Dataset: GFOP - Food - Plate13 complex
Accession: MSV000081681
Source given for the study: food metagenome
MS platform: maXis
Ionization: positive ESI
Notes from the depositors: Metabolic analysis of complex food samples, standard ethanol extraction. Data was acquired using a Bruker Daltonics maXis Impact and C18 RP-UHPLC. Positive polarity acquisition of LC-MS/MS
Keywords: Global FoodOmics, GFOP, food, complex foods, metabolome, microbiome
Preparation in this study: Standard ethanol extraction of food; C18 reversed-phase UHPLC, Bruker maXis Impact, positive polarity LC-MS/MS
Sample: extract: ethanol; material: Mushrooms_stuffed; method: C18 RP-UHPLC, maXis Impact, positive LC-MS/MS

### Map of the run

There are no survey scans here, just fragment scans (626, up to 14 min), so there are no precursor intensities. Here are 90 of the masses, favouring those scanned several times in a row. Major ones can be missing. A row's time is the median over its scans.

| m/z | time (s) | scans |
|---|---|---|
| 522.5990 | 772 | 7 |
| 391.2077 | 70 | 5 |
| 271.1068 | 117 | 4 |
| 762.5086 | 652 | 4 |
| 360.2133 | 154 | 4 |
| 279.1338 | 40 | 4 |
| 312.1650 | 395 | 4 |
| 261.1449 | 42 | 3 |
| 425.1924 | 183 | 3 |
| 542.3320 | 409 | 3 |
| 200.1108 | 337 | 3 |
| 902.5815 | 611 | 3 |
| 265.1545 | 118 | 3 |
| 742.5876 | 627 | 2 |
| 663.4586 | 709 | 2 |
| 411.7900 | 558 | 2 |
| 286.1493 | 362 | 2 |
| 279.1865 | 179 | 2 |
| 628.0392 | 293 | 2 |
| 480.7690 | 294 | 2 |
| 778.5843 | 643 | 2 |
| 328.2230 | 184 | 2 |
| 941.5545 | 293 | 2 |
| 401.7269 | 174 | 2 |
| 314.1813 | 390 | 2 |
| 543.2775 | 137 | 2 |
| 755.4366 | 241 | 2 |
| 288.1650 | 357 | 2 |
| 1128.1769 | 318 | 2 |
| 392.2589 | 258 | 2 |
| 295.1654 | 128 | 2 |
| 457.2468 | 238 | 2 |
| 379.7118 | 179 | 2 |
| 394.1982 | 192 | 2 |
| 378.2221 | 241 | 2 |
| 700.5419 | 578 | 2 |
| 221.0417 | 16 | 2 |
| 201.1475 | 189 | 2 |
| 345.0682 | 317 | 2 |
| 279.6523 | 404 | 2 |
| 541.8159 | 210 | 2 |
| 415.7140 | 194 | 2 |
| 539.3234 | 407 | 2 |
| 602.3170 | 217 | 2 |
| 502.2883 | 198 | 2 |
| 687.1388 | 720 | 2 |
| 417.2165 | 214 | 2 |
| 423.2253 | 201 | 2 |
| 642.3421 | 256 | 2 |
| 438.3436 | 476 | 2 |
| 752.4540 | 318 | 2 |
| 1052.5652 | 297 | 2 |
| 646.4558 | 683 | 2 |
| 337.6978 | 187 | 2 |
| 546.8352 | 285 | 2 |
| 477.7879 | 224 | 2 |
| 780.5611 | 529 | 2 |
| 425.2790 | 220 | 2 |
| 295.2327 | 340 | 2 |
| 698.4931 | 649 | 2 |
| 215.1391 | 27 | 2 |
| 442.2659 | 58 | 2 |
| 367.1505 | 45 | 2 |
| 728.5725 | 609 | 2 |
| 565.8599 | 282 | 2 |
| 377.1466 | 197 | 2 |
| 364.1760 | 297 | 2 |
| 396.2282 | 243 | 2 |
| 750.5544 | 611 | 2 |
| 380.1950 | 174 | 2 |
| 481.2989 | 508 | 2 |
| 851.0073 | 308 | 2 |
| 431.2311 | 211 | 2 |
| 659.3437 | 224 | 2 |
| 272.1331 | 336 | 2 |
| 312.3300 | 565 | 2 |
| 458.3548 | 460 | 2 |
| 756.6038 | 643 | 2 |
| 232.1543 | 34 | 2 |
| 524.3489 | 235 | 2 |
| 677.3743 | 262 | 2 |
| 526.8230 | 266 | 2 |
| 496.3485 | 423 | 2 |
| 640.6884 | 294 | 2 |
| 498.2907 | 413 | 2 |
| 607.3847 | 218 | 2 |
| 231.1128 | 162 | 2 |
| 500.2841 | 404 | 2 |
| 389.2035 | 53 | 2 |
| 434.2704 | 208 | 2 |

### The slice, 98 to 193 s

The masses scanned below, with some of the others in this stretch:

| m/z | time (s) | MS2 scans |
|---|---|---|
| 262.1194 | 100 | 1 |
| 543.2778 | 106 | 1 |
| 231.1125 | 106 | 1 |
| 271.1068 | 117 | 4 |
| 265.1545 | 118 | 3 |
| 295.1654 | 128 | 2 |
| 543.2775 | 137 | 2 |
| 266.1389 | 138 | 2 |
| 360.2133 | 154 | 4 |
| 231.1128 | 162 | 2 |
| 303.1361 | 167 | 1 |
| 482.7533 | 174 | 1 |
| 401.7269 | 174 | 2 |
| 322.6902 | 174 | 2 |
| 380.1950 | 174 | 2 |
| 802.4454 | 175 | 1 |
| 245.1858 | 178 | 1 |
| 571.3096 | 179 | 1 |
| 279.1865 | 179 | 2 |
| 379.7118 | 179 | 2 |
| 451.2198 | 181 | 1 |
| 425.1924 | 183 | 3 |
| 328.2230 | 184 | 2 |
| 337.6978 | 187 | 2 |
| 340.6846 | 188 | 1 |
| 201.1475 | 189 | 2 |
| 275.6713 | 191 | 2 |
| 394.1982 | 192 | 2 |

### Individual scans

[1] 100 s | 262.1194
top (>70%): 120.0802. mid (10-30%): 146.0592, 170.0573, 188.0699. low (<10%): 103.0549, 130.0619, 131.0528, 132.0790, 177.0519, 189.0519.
Ion C13H16N3O3+, likely [M+H]+ of C13H15N3O3; structure open. Estimated probability 0.95. Likely class: Carboxylic acids and derivatives.
Annotated peaks: m/z 103.0549 C8H7+; m/z 120.0802 C8H10N+; m/z 146.0592 C9H8NO+; m/z 188.0699 C11H10NO2+
Candidates for C13H15N3O3 [M+H]+, with the chance of each: Glycyl-tryptophan, NCC(=O)NC(Cc1c[nH]c2ccccc12)C(=O)O (0.36); none of these (0.64)

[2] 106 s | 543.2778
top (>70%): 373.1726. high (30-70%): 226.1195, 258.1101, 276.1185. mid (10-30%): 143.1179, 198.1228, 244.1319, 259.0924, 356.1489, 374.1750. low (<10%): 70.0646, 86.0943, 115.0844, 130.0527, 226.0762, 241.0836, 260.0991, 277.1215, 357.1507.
Ion C23H39N6O9+, likely [M+H]+ of C23H38N6O9; structure open. Estimated probability 0.99.
Annotated peaks: m/z 70.0646 C4H8N+; m/z 143.1179 C7H15N2O+; m/z 198.1228 C9H16N3O2+; m/z 241.0836 C11H9N6O+; m/z 276.1185 C10H18N3O6+; m/z 356.1489 C20H22NO5+; m/z 373.1726 C15H25N4O7+
Candidates for C23H38N6O9 [M+H]+, with the chance of each: CCC(C)C(NC(=O)CN)C(=O)N1CCCC1C(=O)NC(CCC(N)=O)C(=O)NC(CCC(=O)O)C(=O)O (in silico) (0.12); CC(C)CC(NC(=O)CN)C(=O)N1CCCC1C(=O)NC(CCC(N)=O)C(=O)NC(CCC(=O)O)C(=O)O (in silico) (0.09); none of these (0.79)

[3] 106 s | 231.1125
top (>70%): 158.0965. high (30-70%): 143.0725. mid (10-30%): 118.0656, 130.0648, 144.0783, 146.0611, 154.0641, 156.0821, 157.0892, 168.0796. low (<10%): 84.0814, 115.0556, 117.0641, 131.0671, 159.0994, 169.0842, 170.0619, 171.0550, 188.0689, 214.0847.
Level 2: Tetrahydroharman-3-carboxylic acid | C13H14N2O2 | [M+H]+ | CC1NC(C(=O)O)Cc2c1[nH]c1ccccc21. Belongs to Alkaloids and derivatives > Harmala alkaloids.
Annotated peaks: m/z 118.0656 C8H8N+; m/z 130.0648 C9H8N+ indolylmethyl (quinolinium); m/z 143.0725 C10H9N+•; m/z 154.0641 C11H8N+; m/z 157.0892 C11H11N+•; m/z 158.0965 C11H12N+; m/z 168.0796 C12H10N+; m/z 214.0847 C13H12NO2+

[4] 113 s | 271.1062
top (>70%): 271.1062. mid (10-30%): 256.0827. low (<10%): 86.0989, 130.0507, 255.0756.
Tentative composition C15H15N2O3+. A better scan would help confirm this. Estimated probability 0.71.
Annotated peaks: m/z 130.0507 C5H8NO3+; m/z 255.0756 C14H11N2O3+; m/z 256.0827 C14H12N2O3+•; m/z 271.1062 C15H15N2O3+ (precursor)

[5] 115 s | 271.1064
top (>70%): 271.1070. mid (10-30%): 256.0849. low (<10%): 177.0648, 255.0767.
Tentative composition C15H15N2O3+. A better scan would help confirm this. Estimated probability 0.73.
Annotated peaks: m/z 177.0648 C9H9N2O2+; m/z 255.0767 C14H11N2O3+; m/z 256.0849 C14H12N2O3+•; m/z 271.1070 C15H15N2O3+ (precursor)

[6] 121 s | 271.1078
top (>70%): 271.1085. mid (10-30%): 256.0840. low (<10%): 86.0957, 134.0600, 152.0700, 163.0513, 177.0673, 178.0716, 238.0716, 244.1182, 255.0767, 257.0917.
Ion C15H15N2O3+, likely [M+H]+ of C15H14N2O3; structure open. Estimated probability 0.73.
Annotated peaks: m/z 134.0600 C8H8NO+; m/z 152.0700 C8H10NO2+; m/z 255.0767 C14H11N2O3+; m/z 256.0840 C14H12N2O3+•; m/z 257.0917 C14H13N2O3+; m/z 271.1085 C15H15N2O3+ (precursor)

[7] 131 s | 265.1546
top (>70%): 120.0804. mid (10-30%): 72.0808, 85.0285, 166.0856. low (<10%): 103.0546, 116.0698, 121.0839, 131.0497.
Ion C14H21N2O3+, likely [M+H]+ of C14H20N2O3; structure open. Estimated probability 0.97. Likely class: Carboxylic acids and derivatives.
Annotated peaks: m/z 72.0808 C4H10N+; m/z 85.0285 C4H5O2+; m/z 103.0546 C8H7+; m/z 116.0698 C5H10NO2+; m/z 120.0804 C8H10N+; m/z 166.0856 C9H12NO2+
Candidates for C14H20N2O3 [M+H]+, with the chance of each: Valylphenylalanine, CC(C)C(N)C(=O)NC(Cc1ccccc1)C(=O)O (0.10); none of these (0.90)

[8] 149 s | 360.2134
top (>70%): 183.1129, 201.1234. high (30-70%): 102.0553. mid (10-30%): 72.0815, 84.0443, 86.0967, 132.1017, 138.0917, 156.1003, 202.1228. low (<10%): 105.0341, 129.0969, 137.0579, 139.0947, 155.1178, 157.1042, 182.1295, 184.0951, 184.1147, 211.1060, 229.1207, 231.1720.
Tentatively Glu-Val-Leu, CC(C)CC(NC(=O)C(NC(=O)C(N)CCC(=O)O)C(C)C)C(=O)O or a related isomer (C16H29N3O6, [M+H]+). Estimated probability 0.52.
Annotated peaks: m/z 72.0815 C4H10N+; m/z 84.0443 C4H6NO+; m/z 86.0967 C5H12N+; m/z 102.0553 C4H8NO2+; m/z 105.0341 C7H5O+; m/z 132.1017 C6H14NO2+; m/z 138.0917 C8H12NO+; m/z 155.1178 C8H15N2O+; m/z 182.1295 C9H16N3O+; m/z 183.1129 C9H15N2O2+; m/z 201.1234 C9H17N2O3+; m/z 202.1228 C13H16NO+
Candidates for C16H29N3O6 [M+H]+, with the chance of each: Glu-Val-Leu, CC(C)CC(NC(=O)C(NC(=O)C(N)CCC(=O)O)C(C)C)C(=O)O (0.32); Glu-Val-Ile, CCC(C)C(NC(=O)C(NC(=O)C(N)CCC(=O)O)C(C)C)C(=O)O (0.11); none of these (0.57)

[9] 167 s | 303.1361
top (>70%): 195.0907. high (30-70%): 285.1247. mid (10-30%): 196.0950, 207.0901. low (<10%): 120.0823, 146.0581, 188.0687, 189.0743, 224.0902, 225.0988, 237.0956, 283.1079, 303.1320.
Tentatively Aspergillspin B, OCC(O)C(O)CC(O)c1nccc2c1[nH]c1ccccc12 (C16H18N2O4, [M+H]+). Estimated probability 0.61. Likely class: Harmala alkaloids.
Annotated peaks: m/z 195.0907 C13H11N2+; m/z 207.0901 C14H11N2+; m/z 224.0902 C11H14NO4+; m/z 285.1247 C16H17N2O3+; m/z 303.1320 C16H19N2O4+ (precursor)
Candidates for C16H18N2O4 [M+H]+, with the chance of each: Aspergillspin B, OCC(O)C(O)CC(O)c1nccc2c1[nH]c1ccccc12 (0.61); none of these (0.39)

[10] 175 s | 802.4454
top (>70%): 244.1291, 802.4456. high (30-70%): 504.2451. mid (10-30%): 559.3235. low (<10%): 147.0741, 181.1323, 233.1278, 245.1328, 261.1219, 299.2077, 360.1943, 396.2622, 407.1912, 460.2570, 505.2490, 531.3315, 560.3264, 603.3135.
Tentatively CC(NC(=O)C(N)CCCCN)C(=O)NC(C(=O)N1CCCC1C(=O)NC(Cc1ccc(O)cc1)C(=O)N1CCCC1C(=O)NC(CCC(N)=O)C(=O)O)C(C)C or a related isomer (C38H59N9O10, [M+H]+). Estimated probability 0.52. Likely class: Carboxylic acids and derivatives.
Annotated peaks: m/z 233.1278 C13H17N2O2+; m/z 299.2077 C14H27N4O3+; m/z 504.2451 C24H34N5O7+; m/z 802.4456 C38H60N9O10+ (precursor)

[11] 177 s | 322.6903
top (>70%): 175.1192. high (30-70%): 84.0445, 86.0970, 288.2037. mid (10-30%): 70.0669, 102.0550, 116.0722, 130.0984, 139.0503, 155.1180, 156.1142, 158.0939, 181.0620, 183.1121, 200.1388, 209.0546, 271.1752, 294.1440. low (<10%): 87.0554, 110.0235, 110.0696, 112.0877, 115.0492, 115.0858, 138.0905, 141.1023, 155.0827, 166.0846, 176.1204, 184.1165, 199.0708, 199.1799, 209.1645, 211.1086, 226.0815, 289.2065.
Small ions: 115.0858 C5H11N2O+, 115.0492 C4H7N2O2+, 110.0235 C5H4NO2+, 102.0550 C4H8NO2+, 87.0554 C3H7N2O+, 86.0970 C5H12N+, 84.0445 C4H6NO+. Often a marker: 86.0970 (leucine or isoleucine immonium), 84.0445 (glutamate or glutamine fragment); isomers are possible.

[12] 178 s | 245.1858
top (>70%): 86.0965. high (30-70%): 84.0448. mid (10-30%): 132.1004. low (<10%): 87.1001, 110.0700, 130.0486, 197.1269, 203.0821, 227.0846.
Likely Leucylleucine, CC(C)CC(N)C(=O)NC(CC(C)C)C(=O)O or a close isomer (C12H24N2O3, [M+H]+). Estimated probability 0.78. Likely class: Carboxylic acids and derivatives.
Annotated peaks: m/z 84.0448 C4H6NO+; m/z 86.0965 C5H12N+
Candidates for C12H24N2O3 [M+H]+, with the chance of each: Leucylleucine, CC(C)CC(N)C(=O)NC(CC(C)C)C(=O)O (0.22); H-Leu-Ile-OH, CCC(C)C(NC(=O)C(N)CC(C)C)C(=O)O (0.11); H-Ile-Leu-OH, CCC(C)C(N)C(=O)NC(CC(C)C)C(=O)O (0.06); Isoleucylisoleucine, CCC(C)C(N)C(=O)NC(C(=O)O)C(C)CC (0.03); none of these (0.58)

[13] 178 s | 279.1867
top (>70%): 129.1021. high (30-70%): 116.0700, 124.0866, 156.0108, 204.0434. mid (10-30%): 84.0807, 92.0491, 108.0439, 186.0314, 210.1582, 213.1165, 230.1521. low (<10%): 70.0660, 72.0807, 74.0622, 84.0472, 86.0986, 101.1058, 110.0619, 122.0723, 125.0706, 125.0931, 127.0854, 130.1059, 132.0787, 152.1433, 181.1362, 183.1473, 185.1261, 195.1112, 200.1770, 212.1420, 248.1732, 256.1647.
Small ions: 92.0491 C6H6N+, 84.0807 C5H10N+. Often a marker: 84.0807 (lysine or pipecolate immonium); isomers are possible.

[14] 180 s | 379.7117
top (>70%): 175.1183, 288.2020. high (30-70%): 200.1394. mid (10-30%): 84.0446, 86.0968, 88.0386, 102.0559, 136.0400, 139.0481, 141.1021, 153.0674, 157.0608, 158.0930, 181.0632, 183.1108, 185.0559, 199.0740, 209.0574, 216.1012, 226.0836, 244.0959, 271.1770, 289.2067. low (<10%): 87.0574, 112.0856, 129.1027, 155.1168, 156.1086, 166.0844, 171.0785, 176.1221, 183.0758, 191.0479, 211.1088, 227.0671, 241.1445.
Small ions: 129.1027 C6H13N2O+, 102.0559 C4H8NO2+, 88.0386 C3H6NO2+, 86.0968 C5H12N+, 84.0446 C4H6NO+. Often a marker: 86.0968 (leucine or isoleucine immonium); isomers are possible.

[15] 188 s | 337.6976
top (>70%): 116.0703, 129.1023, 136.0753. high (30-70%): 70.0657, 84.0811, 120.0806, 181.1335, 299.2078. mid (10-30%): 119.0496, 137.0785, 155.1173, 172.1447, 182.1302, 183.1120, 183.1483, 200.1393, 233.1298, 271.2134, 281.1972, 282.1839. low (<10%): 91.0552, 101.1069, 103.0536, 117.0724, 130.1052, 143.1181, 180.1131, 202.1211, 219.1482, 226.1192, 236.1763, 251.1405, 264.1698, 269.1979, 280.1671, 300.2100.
Small ions: 120.0806 C8H10N+, 116.0703 C5H10NO2+, 103.0536 C8H7+, 101.1069 C5H13N2+, 84.0811 C5H10N+, 70.0657 C4H8N+. Often a marker: 120.0806 (phenylalanine immonium), 84.0811 (lysine or pipecolate immonium), 70.0657 (proline immonium); isomers are possible.

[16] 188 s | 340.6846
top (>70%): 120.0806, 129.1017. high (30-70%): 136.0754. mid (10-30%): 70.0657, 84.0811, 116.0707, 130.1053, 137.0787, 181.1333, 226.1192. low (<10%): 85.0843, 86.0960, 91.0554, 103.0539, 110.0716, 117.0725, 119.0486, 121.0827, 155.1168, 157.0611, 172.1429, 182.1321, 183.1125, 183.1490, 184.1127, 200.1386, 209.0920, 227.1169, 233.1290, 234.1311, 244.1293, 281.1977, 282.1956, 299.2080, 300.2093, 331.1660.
Small ions: 120.0806 C8H10N+, 116.0707 C5H10NO2+, 103.0539 C8H7+, 84.0811 C5H10N+, 70.0657 C4H8N+. Often a marker: 120.0806 (phenylalanine immonium), 84.0811 (lysine or pipecolate immonium); isomers are possible.

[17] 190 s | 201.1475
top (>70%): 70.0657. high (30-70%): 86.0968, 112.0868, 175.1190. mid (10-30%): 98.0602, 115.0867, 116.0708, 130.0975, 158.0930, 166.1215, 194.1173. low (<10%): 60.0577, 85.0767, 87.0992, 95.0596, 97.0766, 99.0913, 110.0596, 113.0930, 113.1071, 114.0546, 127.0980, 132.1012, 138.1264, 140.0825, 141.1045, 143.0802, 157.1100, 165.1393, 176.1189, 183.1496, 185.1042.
No annotation.

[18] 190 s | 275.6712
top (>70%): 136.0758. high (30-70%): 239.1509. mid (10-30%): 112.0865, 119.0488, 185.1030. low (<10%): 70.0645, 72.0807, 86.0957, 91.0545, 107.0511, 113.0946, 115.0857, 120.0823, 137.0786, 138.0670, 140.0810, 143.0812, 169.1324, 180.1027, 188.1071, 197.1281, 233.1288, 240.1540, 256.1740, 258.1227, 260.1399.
Small ions: 72.0807 C4H10N+, 70.0645 C4H8N+.

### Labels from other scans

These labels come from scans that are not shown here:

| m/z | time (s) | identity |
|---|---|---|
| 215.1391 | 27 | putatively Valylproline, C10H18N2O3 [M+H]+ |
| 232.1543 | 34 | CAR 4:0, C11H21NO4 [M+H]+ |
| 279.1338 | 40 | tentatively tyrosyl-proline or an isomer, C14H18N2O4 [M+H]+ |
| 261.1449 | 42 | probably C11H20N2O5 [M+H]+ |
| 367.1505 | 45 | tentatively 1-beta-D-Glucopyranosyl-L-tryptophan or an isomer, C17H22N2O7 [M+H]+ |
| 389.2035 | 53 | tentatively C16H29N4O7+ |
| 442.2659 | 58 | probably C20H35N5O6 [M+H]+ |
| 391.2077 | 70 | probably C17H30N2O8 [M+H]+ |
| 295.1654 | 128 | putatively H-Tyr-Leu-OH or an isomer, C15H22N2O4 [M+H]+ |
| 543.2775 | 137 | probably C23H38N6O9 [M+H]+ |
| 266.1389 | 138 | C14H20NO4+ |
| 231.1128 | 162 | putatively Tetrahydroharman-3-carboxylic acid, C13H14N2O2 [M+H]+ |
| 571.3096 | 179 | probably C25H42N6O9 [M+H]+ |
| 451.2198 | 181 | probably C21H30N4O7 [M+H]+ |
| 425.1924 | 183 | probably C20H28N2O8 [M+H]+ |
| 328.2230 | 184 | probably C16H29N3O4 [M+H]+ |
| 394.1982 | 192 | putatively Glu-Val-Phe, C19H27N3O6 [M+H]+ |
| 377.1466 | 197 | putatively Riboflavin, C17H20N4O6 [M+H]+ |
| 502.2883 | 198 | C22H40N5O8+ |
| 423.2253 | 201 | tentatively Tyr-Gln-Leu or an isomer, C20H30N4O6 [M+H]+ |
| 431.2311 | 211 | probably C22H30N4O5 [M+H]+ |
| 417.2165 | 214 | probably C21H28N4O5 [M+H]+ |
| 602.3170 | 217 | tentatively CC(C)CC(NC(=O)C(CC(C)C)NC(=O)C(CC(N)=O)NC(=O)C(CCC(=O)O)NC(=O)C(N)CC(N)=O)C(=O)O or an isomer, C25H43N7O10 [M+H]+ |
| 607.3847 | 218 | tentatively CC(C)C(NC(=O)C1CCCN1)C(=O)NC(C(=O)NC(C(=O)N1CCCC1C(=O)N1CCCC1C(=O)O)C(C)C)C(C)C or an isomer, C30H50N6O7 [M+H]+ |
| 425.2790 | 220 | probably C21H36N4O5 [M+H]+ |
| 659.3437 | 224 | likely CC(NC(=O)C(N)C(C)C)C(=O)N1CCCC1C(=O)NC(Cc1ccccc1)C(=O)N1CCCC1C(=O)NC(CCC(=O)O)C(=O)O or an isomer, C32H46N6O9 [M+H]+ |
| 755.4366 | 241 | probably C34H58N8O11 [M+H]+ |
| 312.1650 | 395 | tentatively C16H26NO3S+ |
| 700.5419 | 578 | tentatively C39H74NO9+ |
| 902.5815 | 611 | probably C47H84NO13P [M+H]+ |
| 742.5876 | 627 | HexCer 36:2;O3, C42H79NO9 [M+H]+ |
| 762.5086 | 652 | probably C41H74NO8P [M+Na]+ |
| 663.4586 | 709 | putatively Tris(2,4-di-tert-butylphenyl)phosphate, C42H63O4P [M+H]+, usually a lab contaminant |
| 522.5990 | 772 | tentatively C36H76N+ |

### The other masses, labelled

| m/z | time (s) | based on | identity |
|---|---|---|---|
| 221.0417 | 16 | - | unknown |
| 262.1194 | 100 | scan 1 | probably C13H15N3O3 [M+H]+ |
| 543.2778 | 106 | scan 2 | probably C23H38N6O9 [M+H]+ |
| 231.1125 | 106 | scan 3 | putatively Tetrahydroharman-3-carboxylic acid, C13H14N2O2 [M+H]+ |
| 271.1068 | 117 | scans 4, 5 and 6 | probably C15H14N2O3 [M+H]+ |
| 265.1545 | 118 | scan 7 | probably C14H20N2O3 [M+H]+ |
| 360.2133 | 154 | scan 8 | tentatively Glu-Val-Leu or an isomer, C16H29N3O6 [M+H]+ |
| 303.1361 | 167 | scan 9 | tentatively Aspergillspin B, C16H18N2O4 [M+H]+ |
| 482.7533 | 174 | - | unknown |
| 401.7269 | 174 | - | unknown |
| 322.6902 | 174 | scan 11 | unknown |
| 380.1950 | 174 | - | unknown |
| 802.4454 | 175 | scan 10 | tentatively CC(NC(=O)C(N)CCCCN)C(=O)NC(C(=O)N1CCCC1C(=O)NC(Cc1ccc(O)cc1)C(=O)N1CCCC1C(=O)NC(CCC(N)=O)C(=O)O)C(C)C or an isomer, C38H59N9O10 [M+H]+ |
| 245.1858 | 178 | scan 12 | likely Leucylleucine or an isomer, C12H24N2O3 [M+H]+ |
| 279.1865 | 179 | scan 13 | unknown |
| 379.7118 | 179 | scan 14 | unknown |
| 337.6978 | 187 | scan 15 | unknown |
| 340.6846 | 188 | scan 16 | unknown |
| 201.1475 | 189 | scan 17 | unknown |
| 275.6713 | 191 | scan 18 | unknown |
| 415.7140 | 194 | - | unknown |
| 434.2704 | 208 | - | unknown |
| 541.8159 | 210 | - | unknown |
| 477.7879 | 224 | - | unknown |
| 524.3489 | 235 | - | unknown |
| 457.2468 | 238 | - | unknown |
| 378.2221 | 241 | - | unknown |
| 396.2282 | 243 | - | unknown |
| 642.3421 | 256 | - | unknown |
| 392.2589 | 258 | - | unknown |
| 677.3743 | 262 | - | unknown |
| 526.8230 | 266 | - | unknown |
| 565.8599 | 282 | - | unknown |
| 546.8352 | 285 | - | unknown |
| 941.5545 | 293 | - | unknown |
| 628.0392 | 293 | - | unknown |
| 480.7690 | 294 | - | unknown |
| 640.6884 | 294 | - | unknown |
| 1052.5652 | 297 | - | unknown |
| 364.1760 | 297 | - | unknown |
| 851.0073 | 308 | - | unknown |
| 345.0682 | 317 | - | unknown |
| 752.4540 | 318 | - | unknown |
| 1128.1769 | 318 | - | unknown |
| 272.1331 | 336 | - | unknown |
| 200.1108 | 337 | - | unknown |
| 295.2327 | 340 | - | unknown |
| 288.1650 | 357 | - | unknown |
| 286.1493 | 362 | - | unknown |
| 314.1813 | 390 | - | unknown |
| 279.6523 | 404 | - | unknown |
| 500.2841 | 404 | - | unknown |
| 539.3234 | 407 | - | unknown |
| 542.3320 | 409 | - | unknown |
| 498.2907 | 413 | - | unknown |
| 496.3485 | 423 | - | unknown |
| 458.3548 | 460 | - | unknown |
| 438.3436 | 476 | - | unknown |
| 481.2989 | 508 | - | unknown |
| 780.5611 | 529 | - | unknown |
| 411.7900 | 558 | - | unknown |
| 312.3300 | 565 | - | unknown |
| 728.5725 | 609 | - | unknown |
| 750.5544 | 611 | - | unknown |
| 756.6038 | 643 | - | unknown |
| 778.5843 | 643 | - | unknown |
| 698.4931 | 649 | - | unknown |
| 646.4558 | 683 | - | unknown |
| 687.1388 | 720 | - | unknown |